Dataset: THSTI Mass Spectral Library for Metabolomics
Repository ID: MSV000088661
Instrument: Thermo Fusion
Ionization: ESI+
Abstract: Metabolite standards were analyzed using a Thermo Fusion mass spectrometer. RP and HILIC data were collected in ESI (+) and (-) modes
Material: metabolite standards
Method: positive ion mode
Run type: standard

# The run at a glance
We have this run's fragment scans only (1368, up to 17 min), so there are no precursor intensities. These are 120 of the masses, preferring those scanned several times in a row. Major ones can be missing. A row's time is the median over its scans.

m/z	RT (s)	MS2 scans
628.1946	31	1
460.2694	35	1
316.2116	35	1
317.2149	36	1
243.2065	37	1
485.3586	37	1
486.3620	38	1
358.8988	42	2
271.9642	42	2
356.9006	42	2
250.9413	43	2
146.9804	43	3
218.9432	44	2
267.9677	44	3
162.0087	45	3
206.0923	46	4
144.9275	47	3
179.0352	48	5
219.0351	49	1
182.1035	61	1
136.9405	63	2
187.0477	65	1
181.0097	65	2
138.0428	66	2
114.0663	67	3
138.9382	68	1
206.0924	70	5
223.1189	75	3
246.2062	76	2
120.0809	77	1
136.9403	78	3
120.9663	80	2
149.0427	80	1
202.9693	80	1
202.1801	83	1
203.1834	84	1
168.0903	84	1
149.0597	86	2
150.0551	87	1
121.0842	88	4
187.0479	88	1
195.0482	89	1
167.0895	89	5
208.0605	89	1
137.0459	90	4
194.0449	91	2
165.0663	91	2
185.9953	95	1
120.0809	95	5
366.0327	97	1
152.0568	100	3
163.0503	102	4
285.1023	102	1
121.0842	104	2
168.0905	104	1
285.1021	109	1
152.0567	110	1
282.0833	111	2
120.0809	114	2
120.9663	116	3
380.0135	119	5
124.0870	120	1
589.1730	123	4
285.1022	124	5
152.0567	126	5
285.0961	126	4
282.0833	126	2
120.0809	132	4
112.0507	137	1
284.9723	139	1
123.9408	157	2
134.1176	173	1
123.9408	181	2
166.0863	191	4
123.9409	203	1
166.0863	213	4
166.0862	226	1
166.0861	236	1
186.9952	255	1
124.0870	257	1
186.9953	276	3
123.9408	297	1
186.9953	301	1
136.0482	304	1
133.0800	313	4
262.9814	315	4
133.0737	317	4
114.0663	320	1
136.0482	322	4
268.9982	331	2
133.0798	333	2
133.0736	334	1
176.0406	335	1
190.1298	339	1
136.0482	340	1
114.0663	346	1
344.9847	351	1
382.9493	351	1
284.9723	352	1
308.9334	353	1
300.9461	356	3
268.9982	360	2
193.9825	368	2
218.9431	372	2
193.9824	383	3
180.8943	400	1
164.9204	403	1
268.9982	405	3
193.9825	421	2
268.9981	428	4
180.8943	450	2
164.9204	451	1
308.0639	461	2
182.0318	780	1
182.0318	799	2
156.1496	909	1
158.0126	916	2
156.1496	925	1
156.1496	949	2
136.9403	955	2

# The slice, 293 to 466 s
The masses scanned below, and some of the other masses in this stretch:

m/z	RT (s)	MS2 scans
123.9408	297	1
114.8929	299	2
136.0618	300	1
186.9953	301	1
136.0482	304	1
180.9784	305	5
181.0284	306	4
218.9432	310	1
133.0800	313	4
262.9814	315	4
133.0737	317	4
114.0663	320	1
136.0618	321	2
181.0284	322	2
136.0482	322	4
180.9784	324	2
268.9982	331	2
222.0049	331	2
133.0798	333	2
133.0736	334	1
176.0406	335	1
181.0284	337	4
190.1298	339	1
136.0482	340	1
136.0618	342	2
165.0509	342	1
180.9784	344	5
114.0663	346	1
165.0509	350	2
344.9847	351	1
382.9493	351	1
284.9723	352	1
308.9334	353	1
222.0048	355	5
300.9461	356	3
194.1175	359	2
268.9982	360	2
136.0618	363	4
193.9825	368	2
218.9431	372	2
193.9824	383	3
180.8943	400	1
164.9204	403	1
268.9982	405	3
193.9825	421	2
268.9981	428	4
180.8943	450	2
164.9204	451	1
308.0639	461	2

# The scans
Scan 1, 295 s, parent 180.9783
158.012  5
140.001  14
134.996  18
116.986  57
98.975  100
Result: Likely inorganic or metal-containing ion. Estimated probability 0.80.

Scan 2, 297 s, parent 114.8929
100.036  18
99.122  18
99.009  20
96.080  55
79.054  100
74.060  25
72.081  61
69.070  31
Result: Unassigned.

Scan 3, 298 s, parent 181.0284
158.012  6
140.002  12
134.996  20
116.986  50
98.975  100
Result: Reads as calcium adduct ion (CaC6H9N2O2+). Estimated probability 0.89.

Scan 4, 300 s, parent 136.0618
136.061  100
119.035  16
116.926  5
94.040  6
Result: Ion formula C5H6N5+; adduct and structure open. Estimated probability 1.00.
Fragment ions:
  136.061 = C5H6N5+ precursor
  119.035 = C5H3N4+ (loss of NH3)
  94.040 = C4H4N3+ (loss of CH2N2)

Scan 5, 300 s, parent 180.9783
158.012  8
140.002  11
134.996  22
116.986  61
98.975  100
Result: Likely inorganic or metal-containing ion. Estimated probability 0.80.

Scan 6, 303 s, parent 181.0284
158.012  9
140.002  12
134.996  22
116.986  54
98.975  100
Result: Reads as calcium adduct ion (CaC6H9N2O2+). Estimated probability 0.89.

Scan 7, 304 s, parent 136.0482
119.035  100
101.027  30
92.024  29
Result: Tentative composition C4H7N3NaO+.

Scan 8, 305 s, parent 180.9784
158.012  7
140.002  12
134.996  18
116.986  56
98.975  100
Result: Likely inorganic or metal-containing ion. Estimated probability 0.80.

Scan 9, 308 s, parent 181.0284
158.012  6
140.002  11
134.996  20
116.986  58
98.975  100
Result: Reads as calcium adduct ion (CaC6H9N2O2+). Estimated probability 0.89.

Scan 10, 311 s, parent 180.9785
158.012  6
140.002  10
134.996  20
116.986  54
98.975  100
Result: Likely inorganic or metal-containing ion. Estimated probability 0.80.

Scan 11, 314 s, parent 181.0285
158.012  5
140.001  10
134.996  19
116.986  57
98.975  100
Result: Reads as calcium adduct ion (CaC6H9N2O2+). Estimated probability 0.89.

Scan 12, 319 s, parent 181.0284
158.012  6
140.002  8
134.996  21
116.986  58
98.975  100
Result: Reads as calcium adduct ion (CaC6H9N2O2+). Estimated probability 0.89.

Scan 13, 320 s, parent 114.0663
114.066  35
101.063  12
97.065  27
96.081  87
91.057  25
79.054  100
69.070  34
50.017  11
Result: Tentative composition C4H8N3O+.

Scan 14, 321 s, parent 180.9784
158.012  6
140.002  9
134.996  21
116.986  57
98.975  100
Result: Likely inorganic or metal-containing ion. Estimated probability 0.80.

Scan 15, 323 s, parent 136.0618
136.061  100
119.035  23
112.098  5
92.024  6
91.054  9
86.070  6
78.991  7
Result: Ion formula C5H6N5+; adduct and structure open. Estimated probability 1.00. Class: Imidazopyrimidines.
Fragment ions:
  136.061 = C5H6N5+ precursor
  119.035 = C5H3N4+ (loss of NH3)
  92.024 = C4H2N3+ (loss of CH4N2)

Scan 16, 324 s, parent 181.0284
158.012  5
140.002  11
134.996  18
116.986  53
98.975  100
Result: Reads as calcium adduct ion (CaC6H9N2O2+). Estimated probability 0.89.

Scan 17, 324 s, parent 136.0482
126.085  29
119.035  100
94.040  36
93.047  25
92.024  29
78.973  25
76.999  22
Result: Small ions: 94.040 C4H4N3+, 92.024 C4H2N3+.

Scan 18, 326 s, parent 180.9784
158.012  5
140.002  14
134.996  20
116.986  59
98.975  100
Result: Likely inorganic or metal-containing ion. Estimated probability 0.80.

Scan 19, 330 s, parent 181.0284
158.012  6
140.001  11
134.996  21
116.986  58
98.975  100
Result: Reads as calcium adduct ion (CaC6H9N2O2+). Estimated probability 0.89.

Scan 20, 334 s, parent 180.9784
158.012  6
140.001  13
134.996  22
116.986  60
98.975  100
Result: Likely inorganic or metal-containing ion. Estimated probability 0.80.

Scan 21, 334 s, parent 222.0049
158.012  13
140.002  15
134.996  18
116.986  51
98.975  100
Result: Reads as calcium adduct ion (CaC6H9NO4Na+). Estimated probability 0.94.

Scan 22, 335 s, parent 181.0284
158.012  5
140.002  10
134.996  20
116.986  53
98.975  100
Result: Reads as calcium adduct ion (CaC6H9N2O2+). Estimated probability 0.89.

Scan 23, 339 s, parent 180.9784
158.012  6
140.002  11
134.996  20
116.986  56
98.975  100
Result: Likely inorganic or metal-containing ion. Estimated probability 0.80.

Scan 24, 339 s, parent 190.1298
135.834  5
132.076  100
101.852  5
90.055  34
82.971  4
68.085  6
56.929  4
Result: Unknown.

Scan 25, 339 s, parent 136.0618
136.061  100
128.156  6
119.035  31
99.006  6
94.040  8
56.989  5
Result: Ion formula C5H6N5+; adduct and structure open. Estimated probability 1.00. Class: Imidazopyrimidines.
Fragment ions:
  136.061 = C5H6N5+ precursor
  119.035 = C5H3N4+ (loss of NH3)
  94.040 = C4H4N3+ (loss of CH2N2)

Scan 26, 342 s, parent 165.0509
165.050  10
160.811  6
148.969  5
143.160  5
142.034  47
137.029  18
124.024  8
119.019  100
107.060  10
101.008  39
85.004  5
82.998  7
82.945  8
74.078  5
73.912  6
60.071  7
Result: Reads as magnesium adduct ion (MgC6H9N2O2+). Estimated probability 0.65.

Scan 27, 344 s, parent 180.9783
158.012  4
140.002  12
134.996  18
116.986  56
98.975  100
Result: Likely inorganic or metal-containing ion. Estimated probability 0.80.

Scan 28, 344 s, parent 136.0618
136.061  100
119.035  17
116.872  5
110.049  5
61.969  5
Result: Ion formula C5H6N5+; adduct and structure open. Estimated probability 1.00.
Fragment ions:
  136.061 = C5H6N5+ precursor
  119.035 = C5H3N4+ (loss of NH3)

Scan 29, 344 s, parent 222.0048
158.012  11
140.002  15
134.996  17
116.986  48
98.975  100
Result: Reads as calcium adduct ion (CaC6H9NO4Na+). Estimated probability 0.94.

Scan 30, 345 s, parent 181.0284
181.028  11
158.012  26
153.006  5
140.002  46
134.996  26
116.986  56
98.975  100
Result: Reads as calcium adduct ion (CaC6H9N2O2+). Estimated probability 0.89.

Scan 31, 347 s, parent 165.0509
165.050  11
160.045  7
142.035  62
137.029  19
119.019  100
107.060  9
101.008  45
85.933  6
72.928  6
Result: Reads as magnesium adduct ion (MgC6H9N2O2+). Estimated probability 0.76.

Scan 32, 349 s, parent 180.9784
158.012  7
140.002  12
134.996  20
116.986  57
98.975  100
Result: Likely inorganic or metal-containing ion. Estimated probability 0.80.

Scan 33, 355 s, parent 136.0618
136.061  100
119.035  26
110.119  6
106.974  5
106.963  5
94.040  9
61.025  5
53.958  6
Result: Ion formula C5H6N5+; adduct and structure open. Estimated probability 1.00. Class: Imidazopyrimidines.
Fragment ions:
  136.061 = C5H6N5+ precursor
  119.035 = C5H3N4+ (loss of NH3)
  94.040 = C4H4N3+ (loss of CH2N2)

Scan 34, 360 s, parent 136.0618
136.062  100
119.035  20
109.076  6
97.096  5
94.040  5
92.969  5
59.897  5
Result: Ion formula C5H6N5+; adduct and structure open. Estimated probability 1.00.
Fragment ions:
  136.062 = C5H6N5+ precursor
  119.035 = C5H3N4+ (loss of NH3)
  94.040 = C4H4N3+ (loss of CH2N2)

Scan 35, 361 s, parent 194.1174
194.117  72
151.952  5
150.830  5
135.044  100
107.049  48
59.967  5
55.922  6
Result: Ion formula C11H16NO2+; adduct and structure open. Estimated probability 0.99.
Fragment ions:
  194.117 = C11H16NO2+ precursor
  135.044 = C8H7O2+ (loss of C3H9N)
  107.049 = C7H7O+ (loss of C4H9NO)

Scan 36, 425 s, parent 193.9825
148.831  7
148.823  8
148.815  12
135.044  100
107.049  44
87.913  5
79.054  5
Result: No confident match or formula.

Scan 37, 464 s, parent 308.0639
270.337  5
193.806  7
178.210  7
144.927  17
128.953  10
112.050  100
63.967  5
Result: [M+H]+ of C9H14N3O7P; best candidate, uncertain: 2'-deoxycytidine 5'-monophosphate, Nc1ccn(C2CC(O)C(COP(=O)(O)O)O2)c(=O)n1. This scan alone may not settle the call. Estimated probability 0.57.
Fragment ions:
  112.050 = C4H6N3O+
Candidates for C9H14N3O7P [M+H]+, with the chance of each:
  57% 2'-deoxycytidine 5'-monophosphate, Nc1ccn(C2CC(O)C(COP(=O)(O)O)O2)c(=O)n1
  4% 2'-Deoxycytidine-3'-monophosphate, Nc1ccn(C2CC(OP(=O)(O)O)C(CO)O2)c(=O)n1
  39% other

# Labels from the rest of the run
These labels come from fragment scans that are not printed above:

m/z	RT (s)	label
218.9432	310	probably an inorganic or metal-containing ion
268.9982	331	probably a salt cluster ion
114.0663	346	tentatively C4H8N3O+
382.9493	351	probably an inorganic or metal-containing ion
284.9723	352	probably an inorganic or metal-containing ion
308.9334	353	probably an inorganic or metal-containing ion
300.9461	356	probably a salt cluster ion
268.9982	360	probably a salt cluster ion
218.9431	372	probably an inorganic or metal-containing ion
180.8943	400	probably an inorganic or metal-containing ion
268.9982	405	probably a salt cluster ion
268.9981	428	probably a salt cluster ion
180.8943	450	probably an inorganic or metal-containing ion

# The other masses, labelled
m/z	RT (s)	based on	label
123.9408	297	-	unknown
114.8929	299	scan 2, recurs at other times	unknown (perhaps background, or a peak's tail)
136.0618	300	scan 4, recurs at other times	C5H6N5+ (perhaps background, or a peak's tail)
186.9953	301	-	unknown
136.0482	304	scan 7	tentatively C4H7N3NaO+
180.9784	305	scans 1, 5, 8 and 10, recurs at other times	probably an inorganic or metal-containing ion (perhaps background, or a peak's tail)
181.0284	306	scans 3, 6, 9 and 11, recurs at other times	probably a calcium adduct ion (perhaps background, or a peak's tail)
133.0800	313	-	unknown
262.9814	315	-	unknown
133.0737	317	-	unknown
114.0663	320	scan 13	tentatively C4H8N3O+
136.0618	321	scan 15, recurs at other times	C5H6N5+ (perhaps background, or a peak's tail)
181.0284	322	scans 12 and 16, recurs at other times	probably a calcium adduct ion (perhaps background, or a peak's tail)
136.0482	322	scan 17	unknown
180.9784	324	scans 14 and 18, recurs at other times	probably an inorganic or metal-containing ion (perhaps background, or a peak's tail)
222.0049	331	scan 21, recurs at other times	probably a calcium adduct ion (perhaps background, or a peak's tail)
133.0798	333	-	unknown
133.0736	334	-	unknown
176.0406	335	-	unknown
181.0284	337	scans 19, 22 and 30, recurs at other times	probably a calcium adduct ion (perhaps background, or a peak's tail)
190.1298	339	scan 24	unknown
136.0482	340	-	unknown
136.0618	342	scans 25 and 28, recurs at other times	C5H6N5+ (perhaps background, or a peak's tail)
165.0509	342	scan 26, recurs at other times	probably a magnesium adduct ion (perhaps background, or a peak's tail)
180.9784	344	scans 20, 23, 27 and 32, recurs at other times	probably an inorganic or metal-containing ion (perhaps background, or a peak's tail)
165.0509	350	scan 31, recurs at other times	probably a magnesium adduct ion (perhaps background, or a peak's tail)
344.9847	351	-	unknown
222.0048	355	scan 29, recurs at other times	probably a calcium adduct ion (perhaps background, or a peak's tail)
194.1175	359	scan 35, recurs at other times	C11H16NO2+ (perhaps background, or a peak's tail)
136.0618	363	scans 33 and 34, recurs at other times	C5H6N5+ (perhaps background, or a peak's tail)
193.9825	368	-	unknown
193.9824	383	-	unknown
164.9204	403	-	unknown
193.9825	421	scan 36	unknown
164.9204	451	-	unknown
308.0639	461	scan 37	tentatively 2'-deoxycytidine 5'-monophosphate, C9H14N3O7P [M+H]+